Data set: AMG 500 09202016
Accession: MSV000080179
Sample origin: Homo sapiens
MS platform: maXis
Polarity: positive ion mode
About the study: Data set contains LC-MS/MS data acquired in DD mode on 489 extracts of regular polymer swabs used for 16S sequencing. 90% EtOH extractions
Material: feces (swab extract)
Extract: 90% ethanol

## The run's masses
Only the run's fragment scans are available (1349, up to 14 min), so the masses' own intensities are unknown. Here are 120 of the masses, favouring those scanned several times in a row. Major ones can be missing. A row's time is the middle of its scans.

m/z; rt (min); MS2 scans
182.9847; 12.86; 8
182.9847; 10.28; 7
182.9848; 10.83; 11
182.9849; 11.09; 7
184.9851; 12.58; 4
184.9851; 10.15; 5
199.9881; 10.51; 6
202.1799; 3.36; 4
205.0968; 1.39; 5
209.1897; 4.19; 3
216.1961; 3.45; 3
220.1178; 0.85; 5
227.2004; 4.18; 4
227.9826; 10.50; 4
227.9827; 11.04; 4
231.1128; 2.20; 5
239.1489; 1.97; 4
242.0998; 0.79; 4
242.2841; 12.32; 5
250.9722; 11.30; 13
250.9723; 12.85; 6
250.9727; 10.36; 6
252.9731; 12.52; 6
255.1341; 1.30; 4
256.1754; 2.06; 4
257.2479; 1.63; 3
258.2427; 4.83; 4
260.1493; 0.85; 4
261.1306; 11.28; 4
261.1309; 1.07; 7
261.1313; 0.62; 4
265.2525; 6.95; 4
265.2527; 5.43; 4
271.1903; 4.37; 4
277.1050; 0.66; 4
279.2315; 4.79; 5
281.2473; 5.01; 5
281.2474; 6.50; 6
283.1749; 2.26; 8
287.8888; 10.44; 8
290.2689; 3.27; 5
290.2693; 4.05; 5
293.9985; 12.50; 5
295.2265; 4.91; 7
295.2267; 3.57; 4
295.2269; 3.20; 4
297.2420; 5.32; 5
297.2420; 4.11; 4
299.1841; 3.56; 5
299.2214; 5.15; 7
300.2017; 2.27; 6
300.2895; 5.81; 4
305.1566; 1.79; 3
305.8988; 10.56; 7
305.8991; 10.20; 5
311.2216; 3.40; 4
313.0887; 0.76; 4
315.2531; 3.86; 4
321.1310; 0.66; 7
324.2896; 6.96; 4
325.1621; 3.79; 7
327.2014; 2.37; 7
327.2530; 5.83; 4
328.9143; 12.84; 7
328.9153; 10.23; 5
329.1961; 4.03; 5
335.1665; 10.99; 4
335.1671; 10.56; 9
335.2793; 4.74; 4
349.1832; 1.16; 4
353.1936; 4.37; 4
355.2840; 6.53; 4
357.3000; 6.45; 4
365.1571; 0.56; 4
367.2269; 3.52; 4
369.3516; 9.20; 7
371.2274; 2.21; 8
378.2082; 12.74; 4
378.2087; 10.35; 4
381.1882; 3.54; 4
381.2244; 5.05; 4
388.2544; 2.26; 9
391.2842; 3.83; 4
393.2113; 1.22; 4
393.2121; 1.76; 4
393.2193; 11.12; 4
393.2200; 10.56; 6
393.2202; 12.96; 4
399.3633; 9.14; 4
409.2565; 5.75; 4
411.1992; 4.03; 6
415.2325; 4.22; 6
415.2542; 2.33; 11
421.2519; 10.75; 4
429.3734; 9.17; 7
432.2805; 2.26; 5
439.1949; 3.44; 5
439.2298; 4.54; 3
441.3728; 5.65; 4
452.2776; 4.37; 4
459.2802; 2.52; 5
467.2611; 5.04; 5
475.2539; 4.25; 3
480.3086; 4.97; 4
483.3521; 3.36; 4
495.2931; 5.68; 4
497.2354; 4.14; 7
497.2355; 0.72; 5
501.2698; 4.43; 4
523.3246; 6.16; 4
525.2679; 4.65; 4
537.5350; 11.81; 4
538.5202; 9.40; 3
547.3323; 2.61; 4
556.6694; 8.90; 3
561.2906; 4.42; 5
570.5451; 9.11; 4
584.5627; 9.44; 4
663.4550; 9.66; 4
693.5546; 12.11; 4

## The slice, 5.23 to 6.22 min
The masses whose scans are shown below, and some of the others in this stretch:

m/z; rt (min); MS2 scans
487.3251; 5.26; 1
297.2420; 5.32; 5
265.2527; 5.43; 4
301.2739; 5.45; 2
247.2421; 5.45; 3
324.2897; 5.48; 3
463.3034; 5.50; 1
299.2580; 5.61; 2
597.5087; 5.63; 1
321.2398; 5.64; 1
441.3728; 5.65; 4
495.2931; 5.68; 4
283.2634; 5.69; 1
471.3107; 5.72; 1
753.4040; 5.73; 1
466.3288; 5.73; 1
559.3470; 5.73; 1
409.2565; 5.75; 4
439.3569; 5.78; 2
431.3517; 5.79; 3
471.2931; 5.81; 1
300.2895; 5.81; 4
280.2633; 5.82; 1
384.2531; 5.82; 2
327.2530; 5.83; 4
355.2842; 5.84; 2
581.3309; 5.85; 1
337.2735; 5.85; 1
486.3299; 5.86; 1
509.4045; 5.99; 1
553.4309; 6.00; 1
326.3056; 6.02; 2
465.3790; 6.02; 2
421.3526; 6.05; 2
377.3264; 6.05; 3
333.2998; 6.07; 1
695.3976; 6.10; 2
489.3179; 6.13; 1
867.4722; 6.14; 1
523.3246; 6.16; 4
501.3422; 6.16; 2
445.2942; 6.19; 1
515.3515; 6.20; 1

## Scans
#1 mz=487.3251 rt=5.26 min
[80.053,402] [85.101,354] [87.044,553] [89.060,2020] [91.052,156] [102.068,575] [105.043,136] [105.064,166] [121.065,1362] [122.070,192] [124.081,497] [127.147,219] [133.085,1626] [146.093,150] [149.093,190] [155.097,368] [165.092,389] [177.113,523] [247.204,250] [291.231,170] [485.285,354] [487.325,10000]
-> Fragments with one fitting formula: 133.085 C6H13O3+, 121.065 C8H9O+, 89.060 C4H9O2+, 87.044 C4H7O2+, 85.101 C6H13+. Possible markers: 133.085 (polyethylene glycol unit), 89.060 (polyethylene glycol unit). Formula: undetermined. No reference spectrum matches.

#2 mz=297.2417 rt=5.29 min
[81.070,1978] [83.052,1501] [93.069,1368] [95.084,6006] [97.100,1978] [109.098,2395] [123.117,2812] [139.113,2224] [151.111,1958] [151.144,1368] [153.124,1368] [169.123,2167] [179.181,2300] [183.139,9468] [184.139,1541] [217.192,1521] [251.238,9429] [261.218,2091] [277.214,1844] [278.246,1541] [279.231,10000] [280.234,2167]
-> Ion formula C18H33O3+; adduct and structure open. A better scan would help confirm this.

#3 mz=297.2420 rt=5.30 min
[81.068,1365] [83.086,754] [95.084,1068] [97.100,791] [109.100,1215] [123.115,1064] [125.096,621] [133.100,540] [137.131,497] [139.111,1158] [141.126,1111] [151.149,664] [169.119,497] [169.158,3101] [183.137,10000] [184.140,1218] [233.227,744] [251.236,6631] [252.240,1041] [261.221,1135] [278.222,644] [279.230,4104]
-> Ion formula C18H33O3+; adduct and structure open.
Peak assignments: 83.086 C6H11+; 95.084 C7H11+; 97.100 C7H13+; 109.100 C8H13+; 123.115 C9H15+; 125.096 C8H13O+; 133.100 C10H13+; 137.131 C10H17+; 139.111 C9H15O+; 141.126 C9H17O+; 169.158 C11H21O+; 183.137 C11H19O2+; 251.236 C17H31O+ (CH2O2 lost); 261.221 C18H29O+ (2 H2O lost); 279.230 C18H31O2+ (H2O lost)

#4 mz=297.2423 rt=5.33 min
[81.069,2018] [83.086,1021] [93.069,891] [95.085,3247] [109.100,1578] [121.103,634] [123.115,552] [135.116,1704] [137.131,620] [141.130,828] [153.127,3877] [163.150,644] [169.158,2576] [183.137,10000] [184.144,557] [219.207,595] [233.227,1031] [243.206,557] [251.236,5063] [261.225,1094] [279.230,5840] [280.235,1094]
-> Ion formula C18H33O3+; adduct and structure open.
Peak assignments: 81.069 C6H9+; 83.086 C6H11+; 93.069 C7H9+; 95.085 C7H11+; 135.116 C10H15+; 153.127 C10H17O+; 169.158 C11H21O+; 183.137 C11H19O2+; 251.236 C17H31O+ (CH2O2 lost); 279.230 C18H31O2+ (H2O lost)

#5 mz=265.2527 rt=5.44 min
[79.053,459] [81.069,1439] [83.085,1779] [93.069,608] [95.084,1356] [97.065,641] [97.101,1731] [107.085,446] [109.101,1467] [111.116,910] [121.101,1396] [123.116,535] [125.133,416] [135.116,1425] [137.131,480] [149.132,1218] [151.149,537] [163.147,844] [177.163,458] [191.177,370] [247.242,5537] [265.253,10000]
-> Ion formula C18H33O+; adduct and structure open.
Peak assignments: 79.053 C6H7+; 81.069 C6H9+; 83.085 C6H11+; 93.069 C7H9+; 95.084 C7H11+; 97.065 C6H9O+; 97.101 C7H13+; 107.085 C8H11+; 109.101 C8H13+; 111.116 C8H15+; 121.101 C9H13+; 123.116 C9H15+; 135.116 C10H15+; 149.132 C11H17+; 163.147 C12H19+; 177.163 C13H21+ (C5H12O lost); 247.242 C18H31+ (H2O lost); 265.253 C18H33O+ (precursor)

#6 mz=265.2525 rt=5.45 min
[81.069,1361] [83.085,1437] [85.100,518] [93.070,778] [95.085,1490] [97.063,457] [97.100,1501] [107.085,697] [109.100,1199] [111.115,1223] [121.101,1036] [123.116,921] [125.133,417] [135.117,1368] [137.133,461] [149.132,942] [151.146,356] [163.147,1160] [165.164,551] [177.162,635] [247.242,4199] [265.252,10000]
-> Ion formula C18H33O+; adduct and structure open.
Peak assignments: 81.069 C6H9+; 83.085 C6H11+; 85.100 C6H13+; 93.070 C7H9+; 95.085 C7H11+; 97.100 C7H13+; 107.085 C8H11+; 109.100 C8H13+; 121.101 C9H13+; 123.116 C9H15+; 135.117 C10H15+; 149.132 C11H17+; 163.147 C12H19+; 165.164 C12H21+; 177.162 C13H21+ (C5H12O lost); 265.252 C18H33O+ (precursor)

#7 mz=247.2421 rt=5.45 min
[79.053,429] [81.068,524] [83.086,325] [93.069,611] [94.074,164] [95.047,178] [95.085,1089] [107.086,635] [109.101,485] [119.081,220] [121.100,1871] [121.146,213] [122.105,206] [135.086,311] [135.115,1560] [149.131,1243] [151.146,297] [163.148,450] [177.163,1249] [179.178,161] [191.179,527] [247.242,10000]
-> Ion formula C18H31+; adduct and structure open.
Peak assignments: 79.053 C6H7+; 83.086 C6H11+; 93.069 C7H9+; 95.085 C7H11+; 107.086 C8H11+; 109.101 C8H13+; 121.100 C9H13+; 135.115 C10H15+; 149.131 C11H17+ (C7H14 lost); 163.148 C12H19+ (C6H12 lost); 177.163 C13H21+ (C5H10 lost); 179.178 C13H23+ (C5H8 lost); 191.179 C14H23+ (C4H8 lost); 247.242 C18H31+ (precursor)

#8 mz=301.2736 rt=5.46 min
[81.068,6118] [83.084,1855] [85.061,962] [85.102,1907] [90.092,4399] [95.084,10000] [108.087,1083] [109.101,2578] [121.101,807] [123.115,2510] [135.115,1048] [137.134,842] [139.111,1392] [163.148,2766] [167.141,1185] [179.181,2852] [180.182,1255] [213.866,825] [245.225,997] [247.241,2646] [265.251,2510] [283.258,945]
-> Ion formula C18H37O3+; adduct and structure open.

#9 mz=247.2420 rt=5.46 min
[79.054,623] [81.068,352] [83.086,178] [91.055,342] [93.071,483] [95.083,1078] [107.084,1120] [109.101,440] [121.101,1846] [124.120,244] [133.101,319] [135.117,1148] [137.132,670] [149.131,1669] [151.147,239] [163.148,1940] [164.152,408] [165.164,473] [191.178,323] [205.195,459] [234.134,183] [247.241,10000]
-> Ion formula C18H31+; adduct and structure open.
Peak assignments: 79.054 C6H7+; 83.086 C6H11+; 107.084 C8H11+; 109.101 C8H13+; 121.101 C9H13+; 133.101 C10H13+; 135.117 C10H15+; 137.132 C10H17+; 149.131 C11H17+ (C7H14 lost); 151.147 C11H19+ (C7H12 lost); 163.148 C12H19+ (C6H12 lost); 191.178 C14H23+ (C4H8 lost); 247.241 C18H31+ (precursor)

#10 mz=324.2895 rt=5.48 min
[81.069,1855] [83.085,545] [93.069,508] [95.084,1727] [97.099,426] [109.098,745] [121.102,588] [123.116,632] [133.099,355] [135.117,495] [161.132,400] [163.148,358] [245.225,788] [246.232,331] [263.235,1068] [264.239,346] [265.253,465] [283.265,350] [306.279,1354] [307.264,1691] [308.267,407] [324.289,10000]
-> Ion C20H38NO2+, likely [M+H]+ of C20H37NO2; structure open.
Peak assignments: 81.069 C6H9+; 83.085 C6H11+; 93.069 C7H9+; 95.084 C7H11+; 121.102 C9H13+; 123.116 C9H15+; 135.117 C10H15+; 161.132 C12H17+; 163.148 C12H19+; 245.225 C18H29+; 246.232 C18H30+•; 263.235 C18H31O+ (C2H7NO lost); 306.279 C20H36NO+ (H2O lost); 324.289 C20H38NO2+ (precursor)

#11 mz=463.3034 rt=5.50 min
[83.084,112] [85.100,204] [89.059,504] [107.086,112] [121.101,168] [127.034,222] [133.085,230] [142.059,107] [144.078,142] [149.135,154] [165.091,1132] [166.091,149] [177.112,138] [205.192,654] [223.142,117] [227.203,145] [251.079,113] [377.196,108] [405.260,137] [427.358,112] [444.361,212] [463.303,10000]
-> Ion C25H44NaO6+, likely [M+Na]+ of C25H44O6; structure open. This ion alone may not settle the call.
Peak assignments: 83.084 C6H11+; 85.100 C6H13+; 107.086 C8H11+; 121.101 C9H13+; 165.091 C10H13O2+; 405.260 C22H38NaO5+ (C3H6O lost); 463.303 C25H44NaO6+ (precursor)

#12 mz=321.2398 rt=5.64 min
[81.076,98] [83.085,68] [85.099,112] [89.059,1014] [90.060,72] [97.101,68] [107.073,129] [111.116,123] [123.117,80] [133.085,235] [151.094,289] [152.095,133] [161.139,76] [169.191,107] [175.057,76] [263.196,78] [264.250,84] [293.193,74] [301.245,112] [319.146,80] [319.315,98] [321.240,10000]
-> Tentative composition C18H34NaO3+.
Peak assignments: 83.085 C6H11+; 97.101 C7H13+; 111.116 C8H15+; 123.117 C9H15+; 263.196 C15H28NaO2+ (C3H6O lost); 321.240 C18H34NaO3+ (precursor)
Ranked candidates for C18H34O3 [M+Na]+: methyl 2-tetradecyloxirane-2-carboxylate, CCCCCCCCCCCCCCC1(C(=O)OC)CO1, p=46%; not listed, p=54%

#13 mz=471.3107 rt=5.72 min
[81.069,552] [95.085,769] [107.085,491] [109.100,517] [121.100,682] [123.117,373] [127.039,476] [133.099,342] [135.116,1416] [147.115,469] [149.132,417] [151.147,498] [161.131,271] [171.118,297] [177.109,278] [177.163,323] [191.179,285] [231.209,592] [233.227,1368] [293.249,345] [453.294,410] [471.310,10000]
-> Tentative composition C29H43O5+.
Peak assignments: 81.069 C6H9+; 95.085 C7H11+; 107.085 C8H11+; 109.100 C8H13+; 121.100 C9H13+; 123.117 C9H15+; 127.039 C6H7O3+; 135.116 C10H15+; 149.132 C11H17+; 151.147 C11H19+; 161.131 C12H17+; 177.163 C13H21+; 191.179 C14H23+; 231.209 C17H27+; 471.310 C29H43O5+ (precursor)

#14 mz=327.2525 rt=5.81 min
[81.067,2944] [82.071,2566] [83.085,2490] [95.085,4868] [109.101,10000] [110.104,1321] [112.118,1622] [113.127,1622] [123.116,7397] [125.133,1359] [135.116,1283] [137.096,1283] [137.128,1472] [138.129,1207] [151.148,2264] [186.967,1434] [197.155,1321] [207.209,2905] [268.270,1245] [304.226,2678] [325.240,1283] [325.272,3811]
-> Ion formula C19H35O4+; adduct and structure open.
Peak assignments: 83.085 C6H11+; 95.085 C7H11+; 109.101 C8H13+; 123.116 C9H15+; 125.133 C9H17+; 135.116 C10H15+; 137.096 C9H13O+; 207.209 C15H27+

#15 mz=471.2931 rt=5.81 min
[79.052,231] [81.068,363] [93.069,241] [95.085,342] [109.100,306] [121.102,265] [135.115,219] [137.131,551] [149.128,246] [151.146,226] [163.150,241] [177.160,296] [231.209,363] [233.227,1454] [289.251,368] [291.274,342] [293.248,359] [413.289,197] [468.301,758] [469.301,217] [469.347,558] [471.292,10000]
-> Fragments with one fitting formula: 149.128 C6H17N2O2+, 95.085 C7H11+, 93.069 C7H9+. Formula: undetermined. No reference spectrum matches.

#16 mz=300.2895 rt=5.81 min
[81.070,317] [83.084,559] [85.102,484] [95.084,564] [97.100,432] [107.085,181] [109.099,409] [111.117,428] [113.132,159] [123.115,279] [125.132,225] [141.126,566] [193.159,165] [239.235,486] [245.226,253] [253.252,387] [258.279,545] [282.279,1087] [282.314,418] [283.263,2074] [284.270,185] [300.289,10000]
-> Ion C18H38NO2+, likely [M+H]+ of C18H37NO2; structure open.
Peak assignments: 81.070 C6H9+; 85.102 C6H13+; 95.084 C7H11+; 97.100 C7H13+; 107.085 C8H11+; 111.117 C8H15+; 113.132 C8H17+; 123.115 C9H15+; 125.132 C9H17+; 141.126 C9H17O+; 253.252 C17H33O+ (CH5NO lost); 258.279 C16H36NO+ (C2H2O lost); 282.279 C18H36NO+ (H2O lost); 283.263 C18H35O2+ (NH3 lost); 300.289 C18H38NO2+ (precursor)

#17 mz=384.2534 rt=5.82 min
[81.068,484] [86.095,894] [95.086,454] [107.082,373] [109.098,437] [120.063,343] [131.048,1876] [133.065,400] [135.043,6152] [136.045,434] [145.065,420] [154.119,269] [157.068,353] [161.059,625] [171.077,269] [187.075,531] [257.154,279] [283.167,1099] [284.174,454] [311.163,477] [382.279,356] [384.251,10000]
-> Ion formula C24H34NO3+; adduct and structure open.
Peak assignments: 95.086 C7H11+; 131.048 C9H7O+; 133.065 C9H9O+; 135.043 C8H7O2+; 145.065 C10H9O+; 161.059 C10H9O2+; 187.075 C12H11O2+; 283.167 C19H23O2+; 311.163 C20H23O3+ (C4H11N lost); 384.251 C24H34NO3+ (precursor)

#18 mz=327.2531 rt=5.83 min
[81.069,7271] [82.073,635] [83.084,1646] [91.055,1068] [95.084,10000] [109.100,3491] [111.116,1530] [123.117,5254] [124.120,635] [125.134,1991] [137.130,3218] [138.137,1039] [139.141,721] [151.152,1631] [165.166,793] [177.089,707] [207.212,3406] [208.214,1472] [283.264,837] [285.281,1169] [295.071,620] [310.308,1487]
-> Ion formula C19H35O4+; adduct and structure open.
Peak assignments: 81.069 C6H9+; 91.055 C7H7+; 95.084 C7H11+; 111.116 C8H15+; 123.117 C9H15+

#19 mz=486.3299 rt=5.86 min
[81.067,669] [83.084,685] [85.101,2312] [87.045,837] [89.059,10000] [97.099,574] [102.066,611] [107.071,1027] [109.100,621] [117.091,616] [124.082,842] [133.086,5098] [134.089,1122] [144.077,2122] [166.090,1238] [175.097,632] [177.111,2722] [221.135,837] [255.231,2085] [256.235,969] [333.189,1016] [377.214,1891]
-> Fragments with one fitting formula: 109.100 C8H13+, 89.059 C4H9O2+, 85.101 C6H13+. Possible markers: 89.059 (polyethylene glycol unit). Formula: undetermined. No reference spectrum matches.

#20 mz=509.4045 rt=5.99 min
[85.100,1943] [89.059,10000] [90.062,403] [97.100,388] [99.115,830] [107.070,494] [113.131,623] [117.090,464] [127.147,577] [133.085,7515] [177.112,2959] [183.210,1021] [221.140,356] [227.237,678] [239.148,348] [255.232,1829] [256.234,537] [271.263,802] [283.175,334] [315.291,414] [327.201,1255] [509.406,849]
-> Ion C27H57O8+, likely [M+H]+ of C27H56O8; structure open.
Peak assignments: 85.100 C6H13+; 99.115 C7H15+; 107.070 C4H11O3+; 117.090 C6H13O2+; 127.147 C9H19+; 183.210 C13H27+; 255.232 C16H31O2+; 327.201 C14H31O8+; 509.406 C27H57O8+ (precursor)
Ranked candidates for C27H56O8 [M+H]+: CCCCCCCCCCCCCOCCOCCOCCOCCOCCOCCOCCO, p=13%; CC(C)CCCCCCCCCCOCCOCCOCCOCCOCCOCCOCCO, p=9%; not listed, p=78%

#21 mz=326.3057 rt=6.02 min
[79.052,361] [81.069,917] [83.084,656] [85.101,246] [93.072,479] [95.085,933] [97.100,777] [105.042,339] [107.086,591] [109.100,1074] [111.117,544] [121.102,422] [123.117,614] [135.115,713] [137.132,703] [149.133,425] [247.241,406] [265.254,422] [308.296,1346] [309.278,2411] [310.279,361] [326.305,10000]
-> Ion formula C20H40NO2+; adduct and structure open.
Peak assignments: 81.069 C6H9+; 83.084 C6H11+; 85.101 C6H13+; 95.085 C7H11+; 97.100 C7H13+; 109.100 C8H13+; 111.117 C8H15+; 123.117 C9H15+; 137.132 C10H17+; 247.241 C18H31+; 309.278 C20H37O2+ (NH3 lost); 326.305 C20H40NO2+ (precursor)

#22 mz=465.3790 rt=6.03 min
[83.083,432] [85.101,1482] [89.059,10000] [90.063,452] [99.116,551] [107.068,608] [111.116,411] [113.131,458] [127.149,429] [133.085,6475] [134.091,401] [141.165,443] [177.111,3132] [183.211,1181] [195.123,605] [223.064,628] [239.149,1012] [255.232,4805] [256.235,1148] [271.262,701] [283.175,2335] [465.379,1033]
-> Ion C25H53O7+, likely [M+H]+ of C25H52O7; structure open.
Peak assignments: 85.101 C6H13+; 99.116 C7H15+; 111.116 C8H15+; 113.131 C8H17+; 183.211 C13H27+; 271.262 C17H35O2+; 465.379 C25H53O7+ (precursor)
Ranked candidates for C25H52O7 [M+H]+: CCCCCCCCCCCCCOCCOCCOCCOCCOCCOCCO, p=26%; CC(C)CCCCCCCCCCOCCOCCOCCOCCOCCOCCO, p=4%; not listed, p=70%

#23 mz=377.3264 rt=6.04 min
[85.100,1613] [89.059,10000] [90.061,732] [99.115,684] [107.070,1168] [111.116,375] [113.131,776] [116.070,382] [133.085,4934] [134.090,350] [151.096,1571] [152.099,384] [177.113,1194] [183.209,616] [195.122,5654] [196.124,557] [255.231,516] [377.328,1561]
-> Ion C21H45O5+, likely [M+H]+ of C21H44O5; structure open.
Peak assignments: 85.100 C6H13+; 99.115 C7H15+; 107.070 C4H11O3+; 113.131 C8H17+; 151.096 C6H15O4+; 183.209 C13H27+; 195.122 C8H19O5+; 377.328 C21H45O5+ (precursor)
Ranked candidates for C21H44O5 [M+H]+: 2-[2-[2-(2-tridecoxyethoxy)ethoxy]ethoxy]ethanol, CCCCCCCCCCCCCOCCOCCOCCOCCO, p=43%; 2-[2-[2-[2-(11-methyldodecoxy)ethoxy]ethoxy]ethoxy]ethanol, CC(C)CCCCCCCCCCOCCOCCOCCOCCO, p=5%; not listed, p=52%

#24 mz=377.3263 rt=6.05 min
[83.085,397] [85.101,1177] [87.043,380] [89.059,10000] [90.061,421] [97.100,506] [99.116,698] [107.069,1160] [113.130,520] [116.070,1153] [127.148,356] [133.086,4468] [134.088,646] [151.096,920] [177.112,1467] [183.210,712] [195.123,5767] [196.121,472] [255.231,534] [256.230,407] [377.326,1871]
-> Ion C21H45O5+, likely [M+H]+ of C21H44O5; structure open.
Peak assignments: 85.101 C6H13+; 97.100 C7H13+; 99.116 C7H15+; 107.069 C4H11O3+; 151.096 C6H15O4+; 183.210 C13H27+; 377.326 C21H45O5+ (precursor)
Ranked candidates for C21H44O5 [M+H]+: 2-[2-[2-(2-tridecoxyethoxy)ethoxy]ethoxy]ethanol, CCCCCCCCCCCCCOCCOCCOCCOCCO, p=43%; 2-[2-[2-[2-(11-methyldodecoxy)ethoxy]ethoxy]ethoxy]ethanol, CC(C)CCCCCCCCCCOCCOCCOCCOCCO, p=5%; not listed, p=52%

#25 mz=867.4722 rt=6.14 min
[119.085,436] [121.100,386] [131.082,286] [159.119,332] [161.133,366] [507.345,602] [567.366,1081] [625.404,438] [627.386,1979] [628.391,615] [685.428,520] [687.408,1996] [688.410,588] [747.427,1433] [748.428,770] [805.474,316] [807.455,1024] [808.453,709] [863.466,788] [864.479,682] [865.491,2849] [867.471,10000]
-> Mass differences fit C6H12O6 to 687.408. Fragments with one fitting formula: 121.100 C9H13+, 119.085 C9H11+. Formula: undetermined. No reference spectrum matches.

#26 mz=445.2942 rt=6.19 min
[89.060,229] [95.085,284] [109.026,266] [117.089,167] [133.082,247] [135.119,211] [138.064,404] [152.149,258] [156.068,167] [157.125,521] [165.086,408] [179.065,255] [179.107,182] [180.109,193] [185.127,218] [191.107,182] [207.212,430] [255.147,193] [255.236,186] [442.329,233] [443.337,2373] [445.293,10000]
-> Fragments with one fitting formula: 95.085 C7H11+, 89.060 C4H9O2+. Formula: undetermined. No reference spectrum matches.

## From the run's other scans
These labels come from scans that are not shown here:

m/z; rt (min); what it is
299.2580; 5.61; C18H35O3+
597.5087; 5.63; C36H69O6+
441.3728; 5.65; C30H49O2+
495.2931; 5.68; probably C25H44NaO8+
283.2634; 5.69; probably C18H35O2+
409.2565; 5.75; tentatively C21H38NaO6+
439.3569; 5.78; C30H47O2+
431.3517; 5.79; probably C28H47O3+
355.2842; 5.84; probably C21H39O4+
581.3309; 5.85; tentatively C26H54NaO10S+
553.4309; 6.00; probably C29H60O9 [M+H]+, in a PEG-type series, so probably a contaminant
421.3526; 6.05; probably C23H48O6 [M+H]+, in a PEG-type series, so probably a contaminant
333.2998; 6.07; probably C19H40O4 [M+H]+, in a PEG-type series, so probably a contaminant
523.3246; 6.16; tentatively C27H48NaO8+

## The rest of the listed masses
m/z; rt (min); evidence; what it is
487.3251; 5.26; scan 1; no label
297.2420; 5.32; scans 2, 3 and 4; probably C18H33O3+
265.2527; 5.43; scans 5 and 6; C18H33O+
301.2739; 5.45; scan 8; probably C18H37O3+
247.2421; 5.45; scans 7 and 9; C18H31+
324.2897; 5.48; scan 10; probably C20H37NO2 [M+H]+
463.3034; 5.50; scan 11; probably C25H44O6 [M+Na]+
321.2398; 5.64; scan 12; tentatively C18H34NaO3+
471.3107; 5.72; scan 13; tentatively C29H43O5+
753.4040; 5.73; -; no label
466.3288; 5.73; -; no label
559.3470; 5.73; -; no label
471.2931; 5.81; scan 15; no label
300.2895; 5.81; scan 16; probably C18H37NO2 [M+H]+
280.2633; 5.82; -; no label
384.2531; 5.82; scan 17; C24H34NO3+
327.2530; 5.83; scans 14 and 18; C19H35O4+
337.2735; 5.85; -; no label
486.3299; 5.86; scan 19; no label
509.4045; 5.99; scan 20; probably C27H56O8 [M+H]+, in a PEG-type series, so probably a contaminant
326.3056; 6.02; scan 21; C20H40NO2+
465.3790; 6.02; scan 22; probably C25H52O7 [M+H]+, in a PEG-type series, so probably a contaminant
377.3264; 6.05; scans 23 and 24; probably C21H44O5 [M+H]+, in a PEG-type series, so probably a contaminant
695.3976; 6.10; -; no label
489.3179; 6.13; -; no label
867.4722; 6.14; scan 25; no label
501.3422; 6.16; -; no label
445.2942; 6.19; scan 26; no label
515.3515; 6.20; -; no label